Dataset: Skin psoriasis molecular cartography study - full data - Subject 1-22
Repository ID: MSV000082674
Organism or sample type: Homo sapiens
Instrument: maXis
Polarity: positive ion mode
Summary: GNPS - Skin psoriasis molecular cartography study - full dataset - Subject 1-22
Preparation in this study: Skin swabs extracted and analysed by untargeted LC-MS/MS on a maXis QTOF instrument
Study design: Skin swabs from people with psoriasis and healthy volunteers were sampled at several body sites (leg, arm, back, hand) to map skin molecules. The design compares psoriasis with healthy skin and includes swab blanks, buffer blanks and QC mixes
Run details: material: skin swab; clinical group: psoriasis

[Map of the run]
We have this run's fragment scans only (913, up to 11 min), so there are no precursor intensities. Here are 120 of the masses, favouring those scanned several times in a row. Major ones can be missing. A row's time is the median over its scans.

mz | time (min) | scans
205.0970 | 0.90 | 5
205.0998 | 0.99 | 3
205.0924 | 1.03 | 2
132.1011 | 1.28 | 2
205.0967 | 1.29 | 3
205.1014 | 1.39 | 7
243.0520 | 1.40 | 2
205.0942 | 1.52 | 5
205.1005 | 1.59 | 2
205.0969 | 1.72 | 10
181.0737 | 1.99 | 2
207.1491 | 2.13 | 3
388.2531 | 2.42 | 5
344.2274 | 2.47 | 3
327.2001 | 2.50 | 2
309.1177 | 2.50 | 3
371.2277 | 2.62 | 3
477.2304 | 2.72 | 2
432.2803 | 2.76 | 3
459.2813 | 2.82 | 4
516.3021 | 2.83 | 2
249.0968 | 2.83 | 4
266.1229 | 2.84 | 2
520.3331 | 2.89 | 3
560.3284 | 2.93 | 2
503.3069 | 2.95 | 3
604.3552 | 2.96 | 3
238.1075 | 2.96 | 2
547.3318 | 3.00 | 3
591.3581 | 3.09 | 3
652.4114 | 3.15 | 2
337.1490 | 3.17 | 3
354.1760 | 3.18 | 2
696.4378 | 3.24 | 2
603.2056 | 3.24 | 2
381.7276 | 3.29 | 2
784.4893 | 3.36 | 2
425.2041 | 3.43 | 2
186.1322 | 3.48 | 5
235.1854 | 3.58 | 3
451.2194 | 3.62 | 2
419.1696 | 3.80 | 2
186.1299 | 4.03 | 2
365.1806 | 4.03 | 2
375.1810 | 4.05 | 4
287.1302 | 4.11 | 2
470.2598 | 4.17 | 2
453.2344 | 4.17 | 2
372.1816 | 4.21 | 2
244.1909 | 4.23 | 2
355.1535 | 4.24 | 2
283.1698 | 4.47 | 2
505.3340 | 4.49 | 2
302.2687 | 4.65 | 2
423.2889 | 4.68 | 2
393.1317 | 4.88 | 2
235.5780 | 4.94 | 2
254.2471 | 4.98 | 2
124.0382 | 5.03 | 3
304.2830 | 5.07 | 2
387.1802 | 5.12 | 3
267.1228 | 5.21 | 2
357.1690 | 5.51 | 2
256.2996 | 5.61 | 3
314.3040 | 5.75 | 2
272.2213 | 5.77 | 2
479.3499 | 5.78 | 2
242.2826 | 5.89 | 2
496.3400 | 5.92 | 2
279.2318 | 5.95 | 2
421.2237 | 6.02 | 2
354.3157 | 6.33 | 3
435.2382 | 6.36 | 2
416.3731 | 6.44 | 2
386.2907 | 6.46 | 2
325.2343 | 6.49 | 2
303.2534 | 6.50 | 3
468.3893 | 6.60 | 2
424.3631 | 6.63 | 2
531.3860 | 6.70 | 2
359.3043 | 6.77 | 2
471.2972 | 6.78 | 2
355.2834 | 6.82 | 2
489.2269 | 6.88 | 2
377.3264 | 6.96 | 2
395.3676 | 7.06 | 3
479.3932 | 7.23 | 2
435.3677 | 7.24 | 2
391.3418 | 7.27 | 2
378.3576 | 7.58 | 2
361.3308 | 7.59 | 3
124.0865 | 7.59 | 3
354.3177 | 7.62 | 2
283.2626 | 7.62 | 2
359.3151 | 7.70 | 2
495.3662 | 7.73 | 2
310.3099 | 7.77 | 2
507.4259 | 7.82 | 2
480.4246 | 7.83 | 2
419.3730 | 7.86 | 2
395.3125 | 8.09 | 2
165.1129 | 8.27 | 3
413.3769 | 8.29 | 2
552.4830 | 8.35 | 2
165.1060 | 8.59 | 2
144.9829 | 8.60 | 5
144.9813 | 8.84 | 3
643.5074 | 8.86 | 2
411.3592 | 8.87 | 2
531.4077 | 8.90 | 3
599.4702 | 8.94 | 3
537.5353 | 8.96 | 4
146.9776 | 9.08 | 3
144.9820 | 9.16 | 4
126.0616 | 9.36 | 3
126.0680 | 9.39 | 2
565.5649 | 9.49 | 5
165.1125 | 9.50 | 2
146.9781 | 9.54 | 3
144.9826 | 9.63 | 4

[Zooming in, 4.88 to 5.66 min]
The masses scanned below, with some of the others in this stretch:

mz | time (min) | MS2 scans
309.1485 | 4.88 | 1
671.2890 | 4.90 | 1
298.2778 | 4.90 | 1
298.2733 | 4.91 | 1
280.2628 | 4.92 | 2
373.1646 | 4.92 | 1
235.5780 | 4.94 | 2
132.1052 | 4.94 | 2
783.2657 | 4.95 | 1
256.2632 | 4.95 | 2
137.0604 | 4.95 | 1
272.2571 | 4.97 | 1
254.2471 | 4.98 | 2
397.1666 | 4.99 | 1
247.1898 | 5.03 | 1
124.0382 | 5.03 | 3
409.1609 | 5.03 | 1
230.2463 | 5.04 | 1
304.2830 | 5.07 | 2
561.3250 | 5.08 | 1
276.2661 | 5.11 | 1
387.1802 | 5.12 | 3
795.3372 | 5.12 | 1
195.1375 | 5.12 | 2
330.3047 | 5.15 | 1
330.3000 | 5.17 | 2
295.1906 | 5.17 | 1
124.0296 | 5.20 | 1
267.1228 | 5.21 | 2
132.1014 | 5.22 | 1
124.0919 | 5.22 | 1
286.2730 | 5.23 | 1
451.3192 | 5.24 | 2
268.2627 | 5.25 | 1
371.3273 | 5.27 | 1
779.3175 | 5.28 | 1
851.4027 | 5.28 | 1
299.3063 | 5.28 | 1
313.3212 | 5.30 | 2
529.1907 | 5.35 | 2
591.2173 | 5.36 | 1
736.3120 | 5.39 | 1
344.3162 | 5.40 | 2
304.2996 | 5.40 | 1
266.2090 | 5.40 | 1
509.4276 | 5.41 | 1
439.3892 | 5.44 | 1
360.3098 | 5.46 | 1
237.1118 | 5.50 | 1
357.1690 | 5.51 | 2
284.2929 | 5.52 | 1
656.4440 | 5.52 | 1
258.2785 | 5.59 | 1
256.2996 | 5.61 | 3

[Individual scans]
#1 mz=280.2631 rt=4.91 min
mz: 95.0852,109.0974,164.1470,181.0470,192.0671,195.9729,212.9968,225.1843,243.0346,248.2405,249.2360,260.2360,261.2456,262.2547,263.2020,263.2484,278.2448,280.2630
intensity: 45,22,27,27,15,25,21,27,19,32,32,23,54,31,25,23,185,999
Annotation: Best ion formula, uncertain: C18H34NO+.

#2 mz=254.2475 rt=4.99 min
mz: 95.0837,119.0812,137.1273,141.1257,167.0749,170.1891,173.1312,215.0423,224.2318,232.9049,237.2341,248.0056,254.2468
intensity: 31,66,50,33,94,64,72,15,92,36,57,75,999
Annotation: Best ion formula, uncertain: C16H32NO+. A better scan would help confirm this.

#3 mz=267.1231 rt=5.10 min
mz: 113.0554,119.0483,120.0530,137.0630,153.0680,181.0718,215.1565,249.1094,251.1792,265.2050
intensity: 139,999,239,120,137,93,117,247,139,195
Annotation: Composition C14H19O5+; not identified further. A better scan would help confirm this.

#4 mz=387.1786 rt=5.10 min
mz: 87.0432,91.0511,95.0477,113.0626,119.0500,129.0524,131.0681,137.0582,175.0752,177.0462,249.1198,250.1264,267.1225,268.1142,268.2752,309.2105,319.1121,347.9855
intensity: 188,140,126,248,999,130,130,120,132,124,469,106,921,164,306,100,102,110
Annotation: Best ion formula, uncertain: C22H27O6+. A better scan would help confirm this.

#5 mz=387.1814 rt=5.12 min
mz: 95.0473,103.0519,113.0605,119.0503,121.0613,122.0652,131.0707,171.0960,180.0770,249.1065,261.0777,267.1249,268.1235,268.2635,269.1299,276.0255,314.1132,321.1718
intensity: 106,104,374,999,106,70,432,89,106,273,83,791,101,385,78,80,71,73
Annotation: C22H27O6+; most likely C22H26O6 as [M+H]+. No structure assigned. Estimated probability 0.90. Likely class: Benzene and substituted derivatives.
Candidates for C22H26O6 [M+H]+, with the chance of each:
Cc1ccc(C2OC3COC(c4ccc(C)cc4)OC3C(C(O)CO)O2)cc1: 25%
Cc1ccc(C2OCC(C(O)C(O)C3COC(c4ccc(C)cc4)O3)O2)cc1: 15%
none of these: 60%
Fragment ions:
321.1718: C18H25O5+ loss of C4H2O
268.1235: C21H16+•
267.1249: C14H19O5+ loss of C8H8O
261.0777: C14H13O5+ loss of C8H14O
180.0770: C10H12O3+•
131.0707: C6H11O3+
119.0503: C8H7O+
113.0605: C6H9O2+

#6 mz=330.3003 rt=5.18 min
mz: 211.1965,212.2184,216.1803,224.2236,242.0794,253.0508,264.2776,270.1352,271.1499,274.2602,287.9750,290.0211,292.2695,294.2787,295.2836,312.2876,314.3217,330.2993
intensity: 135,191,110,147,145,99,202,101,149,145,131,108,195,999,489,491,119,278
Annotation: Composition C19H40NO3+; not identified further. Some main peaks are unassigned, so the spectrum may be mixed.

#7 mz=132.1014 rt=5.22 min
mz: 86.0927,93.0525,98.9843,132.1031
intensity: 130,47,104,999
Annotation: Composition C6H14NO2+; not identified further.

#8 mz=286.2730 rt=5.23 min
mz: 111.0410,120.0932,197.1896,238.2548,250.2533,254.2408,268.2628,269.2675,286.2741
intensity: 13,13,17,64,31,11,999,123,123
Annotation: Tentatively 1-aminoheptadec-3-ene-1,2-diol, CCCCCCCCCCCCCC=CC(O)C(N)O or a related isomer (C17H35NO2, [M+H]+). Estimated probability 0.52.
Fragment ions:
286.2741: C17H36NO2+ (precursor)
268.2628: C17H34NO+ loss of H2O
238.2548: C16H32N+ loss of CH4O2

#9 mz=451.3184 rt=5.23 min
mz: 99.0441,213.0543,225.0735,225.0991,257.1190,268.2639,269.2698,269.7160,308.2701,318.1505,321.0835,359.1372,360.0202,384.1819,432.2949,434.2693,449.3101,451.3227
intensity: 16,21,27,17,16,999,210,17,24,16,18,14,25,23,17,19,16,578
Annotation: C22H47N2O5S+; most likely C22H46N2O5S as [M+H]+. No structure assigned. Estimated probability 0.77.
Candidates for C22H46N2O5S [M+H]+, with the chance of each:
CCCCCCCCCCCCCC(=O)NCCC[N+](C)(C)CC(O)CS(=O)(=O)[O-]: 49%
none of these: 51%
Fragment ions:
451.3227: C22H47N2O5S+ (precursor)
268.2639: C17H34NO+ loss of C5H13NO4S

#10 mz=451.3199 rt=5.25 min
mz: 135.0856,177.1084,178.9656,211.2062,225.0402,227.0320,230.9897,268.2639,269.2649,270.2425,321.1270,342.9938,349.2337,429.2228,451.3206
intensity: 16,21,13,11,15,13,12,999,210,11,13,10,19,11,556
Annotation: Tentatively CCCCCCCCCCCCCC(=O)NCCC[N+](C)(C)CC(O)CS(=O)(=O)[O-] or a related isomer (C22H46N2O5S, [M+H]+). Estimated probability 0.67.
Fragment ions:
451.3206: C22H47N2O5S+ (precursor)
268.2639: C17H34NO+ loss of C5H13NO4S

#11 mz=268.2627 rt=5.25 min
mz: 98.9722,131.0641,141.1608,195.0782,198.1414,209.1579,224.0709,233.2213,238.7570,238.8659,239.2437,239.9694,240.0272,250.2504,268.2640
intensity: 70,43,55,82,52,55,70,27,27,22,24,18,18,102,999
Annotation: Best ion formula, uncertain: C17H34NO+.

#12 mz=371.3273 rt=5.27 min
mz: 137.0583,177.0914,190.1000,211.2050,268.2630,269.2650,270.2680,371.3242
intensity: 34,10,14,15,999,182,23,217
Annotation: Best ion formula, uncertain: C21H43N2O3+. Estimated probability 0.77.
Fragment ions:
371.3242: C21H43N2O3+ (precursor)
268.2630: C17H34NO+ loss of C4H9NO2

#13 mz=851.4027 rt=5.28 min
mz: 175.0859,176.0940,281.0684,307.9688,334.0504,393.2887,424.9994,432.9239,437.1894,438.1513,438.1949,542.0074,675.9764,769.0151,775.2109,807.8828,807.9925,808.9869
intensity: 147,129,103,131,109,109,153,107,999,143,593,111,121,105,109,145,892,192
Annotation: Best ion formula, uncertain: C48H60NaO12+. A better scan would help confirm this. Some main peaks are unassigned, so the spectrum may be mixed.

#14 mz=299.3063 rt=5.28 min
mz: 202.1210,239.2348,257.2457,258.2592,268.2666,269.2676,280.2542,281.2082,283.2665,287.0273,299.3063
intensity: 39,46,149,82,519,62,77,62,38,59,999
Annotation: Composition C18H39N2O+; not identified further. A better scan would help confirm this.

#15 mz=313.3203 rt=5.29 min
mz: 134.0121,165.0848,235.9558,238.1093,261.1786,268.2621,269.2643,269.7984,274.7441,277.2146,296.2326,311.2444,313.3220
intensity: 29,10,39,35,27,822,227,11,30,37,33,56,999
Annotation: C19H41N2O+; most likely C19H40N2O as [M+H]+. No structure assigned. A better scan would help confirm this. Estimated probability 0.77.
Candidates for C19H40N2O [M+H]+, with the chance of each:
N-[3-(dimethylamino)propyl]tetradecanamide, CCCCCCCCCCCCCC(=O)NCCCN(C)C: 34%
N-[2-(dimethylamino)ethyl]pentadecanamide, CCCCCCCCCCCCCCC(=O)NCCN(C)C: 8%
N-[3-(dimethylamino)propyl]-2-hexyloctanamide, CCCCCCC(CCCCCC)C(=O)NCCCN(C)C: 3%
N-[2-(dimethylamino)ethyl]-N-methyltetradecanamide, CCCCCCCCCCCCCC(=O)N(C)CCN(C)C: 3%
none of these: 52%
Fragment ions:
313.3220: C19H41N2O+ (precursor)
268.2621: C17H34NO+ loss of C2H7N

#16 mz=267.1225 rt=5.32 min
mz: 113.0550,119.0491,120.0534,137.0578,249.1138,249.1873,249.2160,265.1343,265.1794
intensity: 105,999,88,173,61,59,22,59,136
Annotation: Composition C14H19O5+; not identified further. A better scan would help confirm this. Estimated probability 0.97.
Fragment ions:
249.1138: C14H17O4+ loss of H2O
119.0491: C8H7O+ loss of C6H12O4

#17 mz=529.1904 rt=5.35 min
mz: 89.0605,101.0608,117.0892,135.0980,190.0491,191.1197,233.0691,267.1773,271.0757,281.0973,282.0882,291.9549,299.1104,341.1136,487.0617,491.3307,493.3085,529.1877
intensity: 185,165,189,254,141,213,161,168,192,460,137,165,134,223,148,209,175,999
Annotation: By mass alone: 101.0608 C5H9O2+, 89.0605 C4H9O2+.

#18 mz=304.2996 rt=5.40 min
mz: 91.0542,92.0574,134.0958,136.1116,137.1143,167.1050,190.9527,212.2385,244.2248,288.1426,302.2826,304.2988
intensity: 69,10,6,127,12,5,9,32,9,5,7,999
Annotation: C21H38N+; most likely C21H38N as [M]+. No structure assigned. Estimated probability 0.88. Likely class: Benzene and substituted derivatives.
Fragment ions:
304.2988: C21H38N+ (precursor)
212.2385: C14H30N+ loss of C7H8
136.1116: C9H14N+ loss of C12H24
134.0958: C9H12N+ loss of C12H26
91.0542: C7H7+

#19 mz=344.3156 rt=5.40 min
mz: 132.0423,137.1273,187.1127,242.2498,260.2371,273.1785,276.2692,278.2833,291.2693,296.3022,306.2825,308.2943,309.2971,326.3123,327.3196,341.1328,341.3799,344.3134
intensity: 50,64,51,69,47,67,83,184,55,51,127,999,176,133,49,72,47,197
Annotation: C20H42NO3+; most likely C20H41NO3 as [M+H]+. No structure assigned. A better scan would help confirm this. Estimated probability 0.75.
Fragment ions:
344.3134: C20H42NO3+ (precursor)
308.2943: C20H38NO+ loss of 2 H2O
291.2693: C20H35O+ loss of 2 H2O + NH3
278.2833: C19H36N+
276.2692: C19H34N+
260.2371: C18H30N+
242.2498: C15H32NO+ loss of C5H10O2

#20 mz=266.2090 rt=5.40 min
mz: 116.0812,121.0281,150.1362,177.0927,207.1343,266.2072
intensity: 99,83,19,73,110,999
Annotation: Composition C14H29NNaO2+; not identified further. Another ion of the same compound would help confirm this.

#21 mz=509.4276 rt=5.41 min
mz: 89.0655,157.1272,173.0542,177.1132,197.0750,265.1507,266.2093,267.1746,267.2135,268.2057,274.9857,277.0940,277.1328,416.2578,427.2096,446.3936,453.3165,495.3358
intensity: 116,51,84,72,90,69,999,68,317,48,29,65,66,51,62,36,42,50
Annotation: Tentatively N-lauroylethanolamine, CCCCCCCCCCCC(=O)NCCO or a related isomer (C14H29NO2, [2M+Na]+). Another ion of the same compound would help confirm this. Estimated probability 0.50.
Fragment ions:
266.2093: C14H29NNaO2+
173.0542: C4H10N2NaO4+

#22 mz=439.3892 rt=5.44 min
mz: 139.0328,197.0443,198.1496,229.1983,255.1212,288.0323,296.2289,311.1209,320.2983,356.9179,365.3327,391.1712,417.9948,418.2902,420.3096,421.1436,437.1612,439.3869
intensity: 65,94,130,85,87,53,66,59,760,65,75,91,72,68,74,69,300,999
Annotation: Best ion formula, uncertain: C26H51N2O3+. A better scan would help confirm this.

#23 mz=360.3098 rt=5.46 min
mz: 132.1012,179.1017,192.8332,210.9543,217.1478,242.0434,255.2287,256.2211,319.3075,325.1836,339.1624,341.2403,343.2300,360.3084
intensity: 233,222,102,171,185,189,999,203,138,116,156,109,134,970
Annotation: Composition C20H42NO4+; not identified further. A better scan would help confirm this. Some main peaks are unassigned, so the spectrum may be mixed.

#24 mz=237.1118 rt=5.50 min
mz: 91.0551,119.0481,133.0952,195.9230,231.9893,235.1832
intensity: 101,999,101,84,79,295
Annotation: C13H17O4+; most likely C13H16O4 as [M+H]+. No structure assigned. Estimated probability 0.81.
Fragment ions:
119.0481: C8H7O+ loss of C5H10O3
91.0551: C7H7+ loss of C6H10O4

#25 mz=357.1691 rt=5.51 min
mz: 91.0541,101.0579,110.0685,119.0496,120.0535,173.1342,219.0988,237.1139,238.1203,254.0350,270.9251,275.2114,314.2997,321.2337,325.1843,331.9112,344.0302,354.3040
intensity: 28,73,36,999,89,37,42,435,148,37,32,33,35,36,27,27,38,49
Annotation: Best ion formula, uncertain: C21H25O5+. A better scan would help confirm this. Estimated probability 0.72.
Fragment ions:
238.1203: C13H18O4+•
237.1139: C13H17O4+ loss of C8H8O
119.0496: C8H7O+

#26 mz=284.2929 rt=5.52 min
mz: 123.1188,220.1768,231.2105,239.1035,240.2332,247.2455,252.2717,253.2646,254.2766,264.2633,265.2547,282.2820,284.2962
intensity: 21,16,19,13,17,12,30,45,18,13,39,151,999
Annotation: Best ion formula, uncertain: C18H38NO+.

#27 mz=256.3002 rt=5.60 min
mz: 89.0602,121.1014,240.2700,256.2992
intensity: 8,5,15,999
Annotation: Composition C17H38N+; not identified further. Estimated probability 1.00. Likely class: Organonitrogen compounds.
Fragment ions:
256.2992: C17H38N+ (precursor)
240.2700: C16H34N+ loss of CH4

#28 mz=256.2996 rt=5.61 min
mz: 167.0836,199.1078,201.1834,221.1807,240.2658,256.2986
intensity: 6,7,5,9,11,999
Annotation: Best ion formula, uncertain: C17H38N+.

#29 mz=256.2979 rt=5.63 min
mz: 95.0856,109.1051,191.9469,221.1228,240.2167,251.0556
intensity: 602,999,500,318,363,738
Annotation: Composition C17H38N+; not identified further. A better scan would help confirm this.

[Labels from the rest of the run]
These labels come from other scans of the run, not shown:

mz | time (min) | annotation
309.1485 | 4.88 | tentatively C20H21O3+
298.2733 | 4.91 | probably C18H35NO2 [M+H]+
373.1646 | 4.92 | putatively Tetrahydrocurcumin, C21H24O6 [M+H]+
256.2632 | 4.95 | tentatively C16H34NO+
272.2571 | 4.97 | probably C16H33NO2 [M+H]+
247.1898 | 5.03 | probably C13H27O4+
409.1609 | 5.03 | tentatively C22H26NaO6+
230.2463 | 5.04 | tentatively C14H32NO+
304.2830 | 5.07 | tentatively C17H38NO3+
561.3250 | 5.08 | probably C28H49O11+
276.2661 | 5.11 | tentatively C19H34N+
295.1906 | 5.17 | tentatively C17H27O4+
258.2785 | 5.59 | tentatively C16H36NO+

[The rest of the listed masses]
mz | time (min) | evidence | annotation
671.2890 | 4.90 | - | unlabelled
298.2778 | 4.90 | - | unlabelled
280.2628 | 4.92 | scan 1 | tentatively C18H34NO+
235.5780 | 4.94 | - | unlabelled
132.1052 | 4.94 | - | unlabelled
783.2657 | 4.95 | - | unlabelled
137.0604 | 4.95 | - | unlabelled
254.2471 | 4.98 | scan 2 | tentatively C16H32NO+
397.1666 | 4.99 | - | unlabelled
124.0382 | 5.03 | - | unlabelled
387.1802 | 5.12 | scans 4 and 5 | probably C22H26O6 [M+H]+
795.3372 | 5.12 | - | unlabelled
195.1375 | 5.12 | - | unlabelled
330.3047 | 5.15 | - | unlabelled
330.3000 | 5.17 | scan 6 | probably C19H40NO3+ (the spectrum may be mixed)
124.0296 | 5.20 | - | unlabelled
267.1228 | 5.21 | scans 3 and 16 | probably C14H19O5+
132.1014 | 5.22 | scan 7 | probably C6H14NO2+
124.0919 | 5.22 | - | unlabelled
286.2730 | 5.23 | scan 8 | tentatively 1-aminoheptadec-3-ene-1,2-diol or an isomer, C17H35NO2 [M+H]+
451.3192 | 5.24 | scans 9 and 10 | tentatively CCCCCCCCCCCCCC(=O)NCCC[N+](C)(C)CC(O)CS(=O)(=O)[O-] or an isomer, C22H46N2O5S [M+H]+, usually a lab contaminant
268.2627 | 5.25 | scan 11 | tentatively C17H34NO+
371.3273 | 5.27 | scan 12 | tentatively C21H43N2O3+
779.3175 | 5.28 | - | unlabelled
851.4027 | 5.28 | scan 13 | tentatively C48H60NaO12+ (the spectrum may be mixed)
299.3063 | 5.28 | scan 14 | probably C18H39N2O+
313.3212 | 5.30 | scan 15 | probably C19H40N2O [M+H]+
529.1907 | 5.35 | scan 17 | unlabelled
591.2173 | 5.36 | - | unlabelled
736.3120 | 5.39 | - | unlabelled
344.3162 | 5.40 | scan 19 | probably C20H41NO3 [M+H]+
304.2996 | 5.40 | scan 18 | probably C21H38N [M]+
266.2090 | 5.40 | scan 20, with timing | probably [M+Na]+ of the molecule that gives 509.4276 (tentatively N-lauroylethanolamine or an isomer)
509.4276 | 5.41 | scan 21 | tentatively N-lauroylethanolamine or an isomer, C14H29NO2 [2M+Na]+
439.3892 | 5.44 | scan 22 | tentatively C26H51N2O3+
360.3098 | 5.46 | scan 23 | probably C20H42NO4+ (the spectrum may be mixed)
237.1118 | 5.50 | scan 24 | probably C13H16O4 [M+H]+
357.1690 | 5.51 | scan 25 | tentatively C21H25O5+
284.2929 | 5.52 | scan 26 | tentatively C18H38NO+
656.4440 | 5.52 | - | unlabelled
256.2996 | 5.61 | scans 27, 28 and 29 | C17H38N+

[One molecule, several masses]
- At 5.41 min, 2 masses probably come from one molecule, tentatively N-lauroylethanolamine or an isomer (C14H29NO2): 509.4276 [2M+Na]+ and 266.2090 [M+Na]+.